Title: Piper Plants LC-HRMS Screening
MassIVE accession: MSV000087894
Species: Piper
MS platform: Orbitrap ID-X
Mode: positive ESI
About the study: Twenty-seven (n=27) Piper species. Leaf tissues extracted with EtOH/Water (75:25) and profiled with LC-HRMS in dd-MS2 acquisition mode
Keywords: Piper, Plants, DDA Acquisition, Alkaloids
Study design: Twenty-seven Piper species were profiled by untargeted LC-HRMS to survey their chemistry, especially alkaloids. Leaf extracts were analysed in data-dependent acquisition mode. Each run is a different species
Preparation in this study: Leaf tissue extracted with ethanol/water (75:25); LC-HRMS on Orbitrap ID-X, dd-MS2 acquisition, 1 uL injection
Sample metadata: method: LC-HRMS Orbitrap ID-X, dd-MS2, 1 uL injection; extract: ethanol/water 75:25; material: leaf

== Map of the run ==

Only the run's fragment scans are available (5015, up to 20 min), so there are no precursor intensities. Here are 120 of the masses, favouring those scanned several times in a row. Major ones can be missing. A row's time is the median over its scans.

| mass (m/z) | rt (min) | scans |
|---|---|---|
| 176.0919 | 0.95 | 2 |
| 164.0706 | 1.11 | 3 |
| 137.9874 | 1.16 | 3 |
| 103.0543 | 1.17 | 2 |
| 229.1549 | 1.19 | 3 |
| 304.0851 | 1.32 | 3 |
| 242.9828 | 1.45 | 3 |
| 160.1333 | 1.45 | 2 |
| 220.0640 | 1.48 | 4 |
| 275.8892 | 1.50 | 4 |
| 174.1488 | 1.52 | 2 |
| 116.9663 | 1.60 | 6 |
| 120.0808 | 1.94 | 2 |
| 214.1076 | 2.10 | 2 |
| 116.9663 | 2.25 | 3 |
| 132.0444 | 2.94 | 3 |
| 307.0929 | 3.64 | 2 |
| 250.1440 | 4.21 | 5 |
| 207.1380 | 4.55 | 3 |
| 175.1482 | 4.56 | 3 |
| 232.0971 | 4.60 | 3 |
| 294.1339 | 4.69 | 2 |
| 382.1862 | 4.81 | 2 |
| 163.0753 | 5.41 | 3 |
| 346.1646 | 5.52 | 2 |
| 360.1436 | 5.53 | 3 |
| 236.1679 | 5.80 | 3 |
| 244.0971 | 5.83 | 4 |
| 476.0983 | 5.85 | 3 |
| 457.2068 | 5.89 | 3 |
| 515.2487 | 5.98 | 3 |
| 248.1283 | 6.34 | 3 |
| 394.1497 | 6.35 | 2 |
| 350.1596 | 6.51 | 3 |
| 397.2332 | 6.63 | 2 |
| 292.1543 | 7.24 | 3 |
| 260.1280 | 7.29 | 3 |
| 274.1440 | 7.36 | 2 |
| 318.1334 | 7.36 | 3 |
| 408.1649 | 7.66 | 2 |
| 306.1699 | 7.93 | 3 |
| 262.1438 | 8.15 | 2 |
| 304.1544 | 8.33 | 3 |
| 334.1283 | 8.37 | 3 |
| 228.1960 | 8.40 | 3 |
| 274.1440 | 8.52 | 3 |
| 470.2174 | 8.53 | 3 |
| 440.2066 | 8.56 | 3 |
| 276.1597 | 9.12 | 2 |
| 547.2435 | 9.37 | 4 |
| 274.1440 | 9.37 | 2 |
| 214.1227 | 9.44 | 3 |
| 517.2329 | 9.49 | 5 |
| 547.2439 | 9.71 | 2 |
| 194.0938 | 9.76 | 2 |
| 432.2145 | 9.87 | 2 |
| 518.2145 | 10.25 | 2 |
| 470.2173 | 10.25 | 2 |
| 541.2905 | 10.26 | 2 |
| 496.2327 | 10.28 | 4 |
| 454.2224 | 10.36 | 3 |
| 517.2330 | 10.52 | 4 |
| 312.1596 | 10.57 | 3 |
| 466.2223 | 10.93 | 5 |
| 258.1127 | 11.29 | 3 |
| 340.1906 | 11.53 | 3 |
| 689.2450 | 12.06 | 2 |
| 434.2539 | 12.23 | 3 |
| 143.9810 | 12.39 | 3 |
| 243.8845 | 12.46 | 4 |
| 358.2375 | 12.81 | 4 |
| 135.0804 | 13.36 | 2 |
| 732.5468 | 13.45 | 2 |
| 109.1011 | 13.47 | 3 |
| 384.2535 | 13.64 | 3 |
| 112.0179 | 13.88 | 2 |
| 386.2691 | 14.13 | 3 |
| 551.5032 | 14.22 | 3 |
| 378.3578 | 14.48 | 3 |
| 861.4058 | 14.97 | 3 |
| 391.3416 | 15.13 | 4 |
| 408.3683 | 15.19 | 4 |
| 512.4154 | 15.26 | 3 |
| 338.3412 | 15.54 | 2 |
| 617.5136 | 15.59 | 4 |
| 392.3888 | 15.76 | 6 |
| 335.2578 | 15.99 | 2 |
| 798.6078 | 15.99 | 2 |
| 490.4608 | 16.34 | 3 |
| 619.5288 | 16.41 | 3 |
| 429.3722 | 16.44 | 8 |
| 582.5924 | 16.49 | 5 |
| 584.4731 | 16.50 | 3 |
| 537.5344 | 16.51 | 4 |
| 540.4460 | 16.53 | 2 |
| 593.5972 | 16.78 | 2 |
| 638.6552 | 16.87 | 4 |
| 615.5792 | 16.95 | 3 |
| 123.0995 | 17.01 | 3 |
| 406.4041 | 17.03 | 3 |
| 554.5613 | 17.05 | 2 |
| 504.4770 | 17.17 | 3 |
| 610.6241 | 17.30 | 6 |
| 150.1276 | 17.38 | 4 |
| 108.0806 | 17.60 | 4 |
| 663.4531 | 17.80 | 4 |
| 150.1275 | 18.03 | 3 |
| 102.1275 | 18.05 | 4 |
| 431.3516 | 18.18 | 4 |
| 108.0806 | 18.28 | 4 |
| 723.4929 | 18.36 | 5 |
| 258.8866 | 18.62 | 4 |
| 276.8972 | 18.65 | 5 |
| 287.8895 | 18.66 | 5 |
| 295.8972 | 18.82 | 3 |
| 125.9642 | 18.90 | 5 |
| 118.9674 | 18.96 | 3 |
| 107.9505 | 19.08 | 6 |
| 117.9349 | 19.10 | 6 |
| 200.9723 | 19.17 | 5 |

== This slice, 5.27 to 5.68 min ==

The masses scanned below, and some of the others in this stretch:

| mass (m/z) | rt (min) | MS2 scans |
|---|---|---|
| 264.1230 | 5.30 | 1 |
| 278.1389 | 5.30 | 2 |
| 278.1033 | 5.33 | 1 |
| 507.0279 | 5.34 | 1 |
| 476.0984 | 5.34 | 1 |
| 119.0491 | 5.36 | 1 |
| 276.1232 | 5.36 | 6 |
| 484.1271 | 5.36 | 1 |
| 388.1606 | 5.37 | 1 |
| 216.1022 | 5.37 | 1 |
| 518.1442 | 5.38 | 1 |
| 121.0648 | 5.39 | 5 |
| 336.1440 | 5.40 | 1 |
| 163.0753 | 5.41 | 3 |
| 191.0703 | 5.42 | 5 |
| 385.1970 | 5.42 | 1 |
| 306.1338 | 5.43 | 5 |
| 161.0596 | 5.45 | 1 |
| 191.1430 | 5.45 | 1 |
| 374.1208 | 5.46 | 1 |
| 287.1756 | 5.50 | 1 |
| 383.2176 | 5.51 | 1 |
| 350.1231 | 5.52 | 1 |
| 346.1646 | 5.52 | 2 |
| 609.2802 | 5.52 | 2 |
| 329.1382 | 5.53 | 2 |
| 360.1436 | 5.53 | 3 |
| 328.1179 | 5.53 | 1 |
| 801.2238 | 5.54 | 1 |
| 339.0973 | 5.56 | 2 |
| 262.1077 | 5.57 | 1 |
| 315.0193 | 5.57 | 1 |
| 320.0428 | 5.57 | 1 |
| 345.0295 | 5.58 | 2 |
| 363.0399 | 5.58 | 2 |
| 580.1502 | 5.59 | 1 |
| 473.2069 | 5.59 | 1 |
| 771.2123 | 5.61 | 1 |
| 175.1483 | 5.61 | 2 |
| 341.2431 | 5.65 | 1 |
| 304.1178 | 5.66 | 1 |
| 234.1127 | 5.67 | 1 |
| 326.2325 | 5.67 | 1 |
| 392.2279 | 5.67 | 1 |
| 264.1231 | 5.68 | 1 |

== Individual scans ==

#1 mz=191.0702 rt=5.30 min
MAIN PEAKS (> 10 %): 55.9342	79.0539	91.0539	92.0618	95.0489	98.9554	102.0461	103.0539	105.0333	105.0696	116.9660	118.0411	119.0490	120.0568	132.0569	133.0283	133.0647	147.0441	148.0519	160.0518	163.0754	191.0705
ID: Ion formula C11H11O3+; adduct and structure open. (p = 1.00). Likely class: Cinnamic acids and derivatives.
Peaks: 79.0539 C6H7+ | 91.0539 C7H7+ | 92.0618 C7H8+• | 95.0489 C6H7O+ (C5H4O2 lost) | 102.0461 C8H6+• | 103.0539 C8H7+ (C3H4O3 lost) | 105.0333 C7H5O+ (C4H6O2 lost) | 105.0696 C8H9+ (C3H2O3 lost) | 118.0411 C8H6O+• | 119.0490 C8H7O+ (C3H4O2 lost) | 120.0568 C8H8O+• | 132.0569 C9H8O+• | 133.0283 C8H5O2+ (C3H6O lost) | 133.0647 C9H9O+ (C2H2O2 lost) | 147.0441 C9H7O2+ (C2H4O lost) | 148.0519 C9H8O2+• | 160.0518 C10H8O2+• | 163.0754 C10H11O2+ (CO lost) | 191.0705 C11H11O3+ (precursor)

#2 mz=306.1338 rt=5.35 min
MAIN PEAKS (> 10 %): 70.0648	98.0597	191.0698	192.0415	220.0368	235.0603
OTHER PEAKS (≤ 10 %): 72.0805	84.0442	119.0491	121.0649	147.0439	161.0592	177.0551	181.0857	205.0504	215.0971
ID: Ion formula C16H20NO5+; adduct and structure open. (p = 1.00).
Peaks: 70.0648 C4H8N+ | 72.0805 C4H10N+ | 84.0442 C4H6NO+ | 98.0597 C5H8NO+ | 121.0649 C8H9O+ | 147.0439 C9H7O2+ | 161.0592 C10H9O2+ | 177.0551 C10H9O3+ | 181.0857 C10H13O3+ | 191.0698 C11H11O3+ | 192.0415 C10H8O4+• | 220.0368 C11H8O5+• | 235.0603 C12H11O5+ (C4H9N lost)

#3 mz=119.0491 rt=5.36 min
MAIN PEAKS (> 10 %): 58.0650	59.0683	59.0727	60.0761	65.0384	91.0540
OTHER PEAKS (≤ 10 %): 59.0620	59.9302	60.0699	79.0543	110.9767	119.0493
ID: Ion formula C8H7O+; adduct and structure open. (p = 0.99).
Peaks: 65.0384 C5H5+ (C3H2O lost) | 91.0540 C7H7+ (CO lost) | 119.0493 C8H7O+ (precursor)

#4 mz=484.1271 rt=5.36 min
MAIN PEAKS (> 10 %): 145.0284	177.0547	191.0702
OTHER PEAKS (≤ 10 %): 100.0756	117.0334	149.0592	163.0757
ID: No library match. Tentative formulas, best first: C21H26NO10S+ 0.45; C24H23ClN3O6+ 0.08.

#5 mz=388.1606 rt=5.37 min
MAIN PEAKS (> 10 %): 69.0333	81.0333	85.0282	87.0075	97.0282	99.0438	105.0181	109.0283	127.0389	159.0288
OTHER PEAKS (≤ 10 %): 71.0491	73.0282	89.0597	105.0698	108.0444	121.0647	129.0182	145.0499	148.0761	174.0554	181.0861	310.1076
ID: Likely formula C17H22O9 ([M+NH4]+, ion C17H26NO9+). (p = 0.97). Likely class: Organooxygen compounds.
Candidates for C17H22O9 [M+NH4]+, with the chance of each: 15% O=C(O)CC(=O)OCC1OC(OCCc2ccccc2)C(O)C(O)C1O (in silico) | 85% something else
Peaks: 69.0333 C4H5O+ | 71.0491 C4H7O+ | 81.0333 C5H5O+ | 85.0282 C4H5O2+ | 87.0075 C3H3O3+ | 89.0597 C4H9O2+ | 97.0282 C5H5O2+ | 99.0438 C5H7O2+ | 105.0181 C3H5O4+ | 105.0698 C8H9+ | 109.0283 C6H5O2+ | 127.0389 C6H7O3+ | 129.0182 C5H5O4+ | 145.0499 C6H9O4+ | 159.0288 C6H7O5+ | 174.0554 C10H8NO2+ | 181.0861 C10H13O3+

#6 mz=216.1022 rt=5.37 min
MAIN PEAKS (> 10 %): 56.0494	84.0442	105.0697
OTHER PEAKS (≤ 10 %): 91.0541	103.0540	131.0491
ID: Likely formula C13H13NO2 ([M+H]+, ion C13H14NO2+). (p = 0.71).
Peaks: 56.0494 C3H6N+ | 84.0442 C4H6NO+ | 105.0697 C8H9+

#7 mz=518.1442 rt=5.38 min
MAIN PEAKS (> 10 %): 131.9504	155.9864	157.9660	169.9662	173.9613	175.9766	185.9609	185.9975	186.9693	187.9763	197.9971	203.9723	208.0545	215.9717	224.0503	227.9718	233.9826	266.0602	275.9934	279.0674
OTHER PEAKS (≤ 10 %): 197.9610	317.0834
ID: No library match. No formula scored well.

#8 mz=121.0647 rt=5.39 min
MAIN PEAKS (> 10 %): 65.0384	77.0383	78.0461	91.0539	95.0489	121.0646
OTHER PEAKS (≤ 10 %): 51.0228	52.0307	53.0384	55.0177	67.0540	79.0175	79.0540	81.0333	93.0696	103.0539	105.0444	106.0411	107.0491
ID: Ion formula C8H9O+; adduct and structure open. (p = 1.00).
Peaks: 51.0228 C4H3+ (C4H6O lost) | 53.0384 C4H5+ (C4H4O lost) | 65.0384 C5H5+ (C3H4O lost) | 77.0383 C6H5+ (C2H4O lost) | 78.0461 C6H6+• | 91.0539 C7H7+ (CH2O lost) | 95.0489 C6H7O+ (C2H2 lost) | 121.0646 C8H9O+ (precursor)

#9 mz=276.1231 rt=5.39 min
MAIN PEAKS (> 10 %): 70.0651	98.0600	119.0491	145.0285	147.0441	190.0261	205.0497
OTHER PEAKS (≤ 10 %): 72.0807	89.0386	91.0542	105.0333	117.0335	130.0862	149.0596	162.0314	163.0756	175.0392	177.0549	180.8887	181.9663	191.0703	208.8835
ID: Likely formula C15H17NO4 ([M+H]+, ion C15H18NO4+). (p = 0.94).
Candidates for C15H17NO4 [M+H]+, with the chance of each: 13% COc1cc(C=CC(=O)N2CCCC2)cc2c1OCO2 | 8% COc1cc2c(cc1C=CC(=O)N1CCCC1)OCO2 | 79% something else
Peaks: 70.0651 C4H8N+ | 91.0542 C7H7+ | 98.0600 C5H8NO+ | 105.0333 C7H5O+ | 117.0335 C8H5O+ | 119.0491 C8H7O+ | 130.0862 C6H12NO2+ | 145.0285 C9H5O2+ | 147.0441 C9H7O2+ | 175.0392 C10H7O3+ | 177.0549 C10H9O3+ (C5H9NO lost) | 190.0261 C10H6O4+• | 205.0497 C11H9O4+ (C4H9N lost)

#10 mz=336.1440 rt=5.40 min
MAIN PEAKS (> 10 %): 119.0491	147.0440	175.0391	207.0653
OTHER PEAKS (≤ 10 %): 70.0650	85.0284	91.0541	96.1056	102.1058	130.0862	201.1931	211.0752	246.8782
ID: Ion formula C17H22NO6+; adduct and structure open. (p = 1.00).
Peaks: 91.0541 C7H7+ | 119.0491 C8H7O+ | 147.0440 C9H7O2+ | 175.0391 C10H7O3+ | 207.0653 C11H11O4+

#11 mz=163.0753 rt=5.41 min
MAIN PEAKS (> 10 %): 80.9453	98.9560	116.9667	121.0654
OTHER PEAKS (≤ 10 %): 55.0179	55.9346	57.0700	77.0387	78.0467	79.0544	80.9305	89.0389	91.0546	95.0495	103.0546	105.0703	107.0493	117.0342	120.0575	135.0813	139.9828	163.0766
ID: Ion formula C10H11O2+; adduct and structure open. (p = 1.00).
Peaks: 79.0544 C6H7+ (C4H4O2 lost) | 89.0389 C7H5+ (C3H6O2 lost) | 91.0546 C7H7+ (C3H4O2 lost) | 95.0495 C6H7O+ (C4H4O lost) | 103.0546 C8H7+ (C2H4O2 lost) | 105.0703 C8H9+ (C2H2O2 lost) | 121.0654 C8H9O+ (C2H2O lost) | 163.0766 C10H11O2+ (precursor)

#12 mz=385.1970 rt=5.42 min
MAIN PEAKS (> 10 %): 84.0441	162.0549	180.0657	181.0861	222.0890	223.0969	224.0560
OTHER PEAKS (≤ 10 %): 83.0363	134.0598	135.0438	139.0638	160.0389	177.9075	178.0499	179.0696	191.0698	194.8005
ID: Best ion formula, uncertain: C18H29N2O7+. Another ion of the same compound would help confirm this. (p = 0.68).
Peaks: 84.0441 C4H6NO+ | 134.0598 C8H8NO+ | 135.0438 C8H7O2+ | 160.0389 C9H6NO2+ | 162.0549 C9H8NO2+ | 178.0499 C9H8NO3+ | 179.0696 C10H11O3+ | 180.0657 C9H10NO3+ | 181.0861 C10H13O3+ | 191.0698 C11H11O3+ | 222.0890 C12H14O4+• | 223.0969 C12H15O4+

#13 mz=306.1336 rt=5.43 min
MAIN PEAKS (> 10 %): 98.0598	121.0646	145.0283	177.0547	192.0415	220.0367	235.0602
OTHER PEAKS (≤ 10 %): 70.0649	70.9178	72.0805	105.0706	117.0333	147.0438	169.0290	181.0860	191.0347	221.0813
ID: Ion formula C16H20NO5+; adduct and structure open. (p = 1.00).
Peaks: 70.0649 C4H8N+ | 72.0805 C4H10N+ | 98.0598 C5H8NO+ | 117.0333 C8H5O+ | 121.0646 C8H9O+ | 145.0283 C9H5O2+ | 177.0547 C10H9O3+ | 181.0860 C10H13O3+ | 192.0415 C10H8O4+• | 220.0367 C11H8O5+• | 235.0602 C12H11O5+ (C4H9N lost)

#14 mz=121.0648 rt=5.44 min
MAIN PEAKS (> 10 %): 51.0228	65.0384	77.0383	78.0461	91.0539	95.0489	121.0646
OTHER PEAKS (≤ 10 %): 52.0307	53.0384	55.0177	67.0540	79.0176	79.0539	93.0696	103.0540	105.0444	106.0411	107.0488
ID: Ion formula C8H9O+; adduct and structure open. (p = 1.00).
Peaks: 51.0228 C4H3+ (C4H6O lost) | 53.0384 C4H5+ (C4H4O lost) | 65.0384 C5H5+ (C3H4O lost) | 77.0383 C6H5+ (C2H4O lost) | 78.0461 C6H6+• | 91.0539 C7H7+ (CH2O lost) | 95.0489 C6H7O+ (C2H2 lost) | 121.0646 C8H9O+ (precursor)

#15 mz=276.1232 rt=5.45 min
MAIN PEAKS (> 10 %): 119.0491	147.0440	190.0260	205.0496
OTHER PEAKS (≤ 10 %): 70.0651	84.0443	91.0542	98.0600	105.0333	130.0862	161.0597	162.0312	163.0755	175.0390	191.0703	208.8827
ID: Ion formula C15H18NO4+; adduct and structure open. (p = 1.00).
Peaks: 70.0651 C4H8N+ | 98.0600 C5H8NO+ | 119.0491 C8H7O+ | 130.0862 C6H12NO2+ | 147.0440 C9H7O2+ | 190.0260 C10H6O4+• | 205.0496 C11H9O4+ (C4H9N lost)

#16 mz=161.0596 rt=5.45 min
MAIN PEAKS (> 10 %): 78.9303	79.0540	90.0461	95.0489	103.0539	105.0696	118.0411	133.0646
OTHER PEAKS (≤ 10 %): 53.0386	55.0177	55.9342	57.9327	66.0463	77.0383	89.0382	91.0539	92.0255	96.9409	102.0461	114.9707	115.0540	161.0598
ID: Ion formula C10H9O2+; adduct and structure open. (p = 1.00). Likely class: Cinnamic acids and derivatives.
Peaks: 77.0383 C6H5+ (C4H4O2 lost) | 79.0540 C6H7+ (C4H2O2 lost) | 90.0461 C7H6+• | 91.0539 C7H7+ (C3H2O2 lost) | 95.0489 C6H7O+ (C4H2O lost) | 103.0539 C8H7+ (C2H2O2 lost) | 105.0696 C8H9+ (C2O2 lost) | 118.0411 C8H6O+• | 133.0646 C9H9O+ (CO lost) | 161.0598 C10H9O2+ (precursor)

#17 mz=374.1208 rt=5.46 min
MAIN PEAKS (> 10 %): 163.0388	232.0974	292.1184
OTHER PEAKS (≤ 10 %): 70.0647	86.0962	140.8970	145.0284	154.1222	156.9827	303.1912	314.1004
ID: Ion formula C17H21NNaO7+; adduct and structure open. Another ion of the same compound would help confirm this. (p = 0.91).
Peaks: 70.0647 C4H8N+ | 154.1222 C9H16NO+ | 163.0388 C9H7O3+ | 232.0974 C13H14NO3+ | 292.1184 C15H18NO5+ (C2H3NaO2 lost) | 314.1004 C15H17NNaO5+ (C2H4O2 lost)

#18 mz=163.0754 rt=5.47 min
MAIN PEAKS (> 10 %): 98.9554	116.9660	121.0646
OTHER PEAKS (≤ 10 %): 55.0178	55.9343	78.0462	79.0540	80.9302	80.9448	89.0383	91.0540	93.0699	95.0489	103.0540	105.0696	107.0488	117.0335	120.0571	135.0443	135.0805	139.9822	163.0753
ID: Ion formula C10H11O2+; adduct and structure open. May be an in-source fragment. (p = 1.00).
Peaks: 79.0540 C6H7+ (C4H4O2 lost) | 89.0383 C7H5+ (C3H6O2 lost) | 91.0540 C7H7+ (C3H4O2 lost) | 95.0489 C6H7O+ (C4H4O lost) | 103.0540 C8H7+ (C2H4O2 lost) | 105.0696 C8H9+ (C2H2O2 lost) | 121.0646 C8H9O+ (C2H2O lost) | 163.0753 C10H11O2+ (precursor)

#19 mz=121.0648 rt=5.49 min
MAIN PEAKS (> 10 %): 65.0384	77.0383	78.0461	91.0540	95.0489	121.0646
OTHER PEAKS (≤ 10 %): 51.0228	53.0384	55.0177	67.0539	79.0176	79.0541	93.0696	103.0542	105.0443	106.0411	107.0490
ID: Ion formula C8H9O+; adduct and structure open. (p = 1.00).
Peaks: 51.0228 C4H3+ (C4H6O lost) | 53.0384 C4H5+ (C4H4O lost) | 65.0384 C5H5+ (C3H4O lost) | 77.0383 C6H5+ (C2H4O lost) | 78.0461 C6H6+• | 91.0540 C7H7+ (CH2O lost) | 95.0489 C6H7O+ (C2H2 lost) | 121.0646 C8H9O+ (precursor)

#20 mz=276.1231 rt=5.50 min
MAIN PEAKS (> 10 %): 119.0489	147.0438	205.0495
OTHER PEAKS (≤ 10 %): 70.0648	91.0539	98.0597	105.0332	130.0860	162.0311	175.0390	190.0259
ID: Ion formula C15H18NO4+; adduct and structure open. (p = 1.00).
Peaks: 70.0648 C4H8N+ | 98.0597 C5H8NO+ | 119.0489 C8H7O+ | 130.0860 C6H12NO2+ | 147.0438 C9H7O2+ | 205.0495 C11H9O4+ (C4H9N lost)

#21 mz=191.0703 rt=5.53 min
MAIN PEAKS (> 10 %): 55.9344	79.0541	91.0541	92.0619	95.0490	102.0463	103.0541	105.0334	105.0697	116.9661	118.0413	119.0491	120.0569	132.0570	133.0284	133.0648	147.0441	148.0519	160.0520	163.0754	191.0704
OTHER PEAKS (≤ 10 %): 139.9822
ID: [M+H-H2O]+, C11H12O4, O(C)c1cc(C=CC(=O)O)ccc1OC, 3,4-Dimethoxycinnamic acid [level 2].
Peaks: 79.0541 C6H7+ | 91.0541 C7H7+ benzyl/tropylium | 92.0619 C7H8+• | 95.0490 C6H7O+ (C5H4O2 lost) | 102.0463 C8H6+• | 103.0541 C8H7+ (C3H4O3 lost) | 105.0334 C7H5O+ (C4H6O2 lost) | 105.0697 C8H9+ (C3H2O3 lost) | 118.0413 C8H6O+• | 119.0491 C8H7O+ (C3H4O2 lost) | 120.0569 C8H8O+• | 132.0570 C9H8O+• | 133.0284 C8H5O2+ (C3H6O lost) | 133.0648 C9H9O+ (C2H2O2 lost) | 147.0441 C9H7O2+ coumaroyl acylium | 148.0519 C9H8O2+• | 160.0520 C10H8O2+• | 163.0754 C10H11O2+ (CO lost) | 191.0704 C11H11O3+ (precursor)

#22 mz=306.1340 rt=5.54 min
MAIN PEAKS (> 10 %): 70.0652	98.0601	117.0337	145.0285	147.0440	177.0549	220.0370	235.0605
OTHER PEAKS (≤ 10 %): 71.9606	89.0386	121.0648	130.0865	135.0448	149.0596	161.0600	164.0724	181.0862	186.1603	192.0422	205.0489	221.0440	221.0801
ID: Likely formula C16H19NO5 ([M+H]+, ion C16H20NO5+). (p = 0.98).
Peaks: 70.0652 C4H8N+ | 98.0601 C5H8NO+ | 117.0337 C8H5O+ | 121.0648 C8H9O+ | 130.0865 C6H12NO2+ | 145.0285 C9H5O2+ | 147.0440 C9H7O2+ | 177.0549 C10H9O3+ | 220.0370 C11H8O5+• | 235.0605 C12H11O5+ (C4H9N lost)

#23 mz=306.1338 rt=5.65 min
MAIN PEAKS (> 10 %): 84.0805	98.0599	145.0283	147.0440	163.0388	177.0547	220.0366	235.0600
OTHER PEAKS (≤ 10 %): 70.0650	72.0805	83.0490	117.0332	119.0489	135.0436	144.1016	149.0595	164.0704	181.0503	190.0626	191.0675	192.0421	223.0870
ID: Ion formula C16H20NO5+; adduct and structure open. (p = 1.00).
Peaks: 70.0650 C4H8N+ | 83.0490 C5H7O+ | 84.0805 C5H10N+ | 98.0599 C5H8NO+ | 117.0332 C8H5O+ | 135.0436 C8H7O2+ | 145.0283 C9H5O2+ | 147.0440 C9H7O2+ | 163.0388 C9H7O3+ | 164.0704 C9H10NO2+ | 177.0547 C10H9O3+ | 220.0366 C11H8O5+• | 235.0600 C12H11O5+ (C4H9N lost)

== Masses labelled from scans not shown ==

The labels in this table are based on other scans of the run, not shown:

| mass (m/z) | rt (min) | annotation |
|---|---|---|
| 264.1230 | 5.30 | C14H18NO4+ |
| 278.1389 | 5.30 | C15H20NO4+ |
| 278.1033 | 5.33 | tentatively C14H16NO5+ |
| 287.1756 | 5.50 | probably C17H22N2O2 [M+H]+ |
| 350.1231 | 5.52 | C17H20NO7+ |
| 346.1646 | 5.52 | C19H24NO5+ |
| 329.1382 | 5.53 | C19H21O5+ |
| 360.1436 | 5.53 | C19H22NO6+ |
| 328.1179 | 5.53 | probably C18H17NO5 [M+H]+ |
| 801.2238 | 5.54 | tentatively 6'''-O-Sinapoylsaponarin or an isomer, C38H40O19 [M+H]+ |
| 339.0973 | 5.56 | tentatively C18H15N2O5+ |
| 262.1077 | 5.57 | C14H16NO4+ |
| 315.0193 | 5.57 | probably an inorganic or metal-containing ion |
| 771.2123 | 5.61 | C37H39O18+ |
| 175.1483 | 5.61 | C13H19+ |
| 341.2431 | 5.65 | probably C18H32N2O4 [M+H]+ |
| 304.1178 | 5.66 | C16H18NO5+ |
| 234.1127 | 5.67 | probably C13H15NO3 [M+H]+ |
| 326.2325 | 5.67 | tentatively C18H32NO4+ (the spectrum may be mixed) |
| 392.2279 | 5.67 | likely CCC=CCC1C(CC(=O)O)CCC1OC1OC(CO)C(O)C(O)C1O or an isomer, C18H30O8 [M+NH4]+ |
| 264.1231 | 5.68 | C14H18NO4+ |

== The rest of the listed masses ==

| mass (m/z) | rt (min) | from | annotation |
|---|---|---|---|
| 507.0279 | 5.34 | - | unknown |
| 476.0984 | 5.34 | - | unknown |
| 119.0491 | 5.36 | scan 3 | C8H7O+ |
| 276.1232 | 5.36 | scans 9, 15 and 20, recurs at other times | probably C15H17NO4 [M+H]+ (perhaps background, or a peak's tail) |
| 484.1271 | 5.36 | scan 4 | unknown |
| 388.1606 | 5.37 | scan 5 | probably C17H22O9 [M+NH4]+ |
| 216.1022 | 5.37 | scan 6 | probably C13H13NO2 [M+H]+ |
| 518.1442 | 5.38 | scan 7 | unknown |
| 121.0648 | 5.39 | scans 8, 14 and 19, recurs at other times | C8H9O+ (perhaps background, or a peak's tail) |
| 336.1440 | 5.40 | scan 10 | C17H22NO6+ |
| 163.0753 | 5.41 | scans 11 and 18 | C10H11O2+ |
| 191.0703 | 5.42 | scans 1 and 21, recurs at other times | putatively 3,4-Dimethoxycinnamic acid, C11H12O4 [M+H-H2O]+ (perhaps background, or a peak's tail) |
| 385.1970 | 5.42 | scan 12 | tentatively C18H29N2O7+ |
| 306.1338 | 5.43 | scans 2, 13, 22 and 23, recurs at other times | probably C16H19NO5 [M+H]+ (perhaps background, or a peak's tail) |
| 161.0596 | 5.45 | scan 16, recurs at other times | C10H9O2+ (perhaps background, or a peak's tail) |
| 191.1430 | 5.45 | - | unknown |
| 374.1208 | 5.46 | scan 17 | probably C17H21NNaO7+ |
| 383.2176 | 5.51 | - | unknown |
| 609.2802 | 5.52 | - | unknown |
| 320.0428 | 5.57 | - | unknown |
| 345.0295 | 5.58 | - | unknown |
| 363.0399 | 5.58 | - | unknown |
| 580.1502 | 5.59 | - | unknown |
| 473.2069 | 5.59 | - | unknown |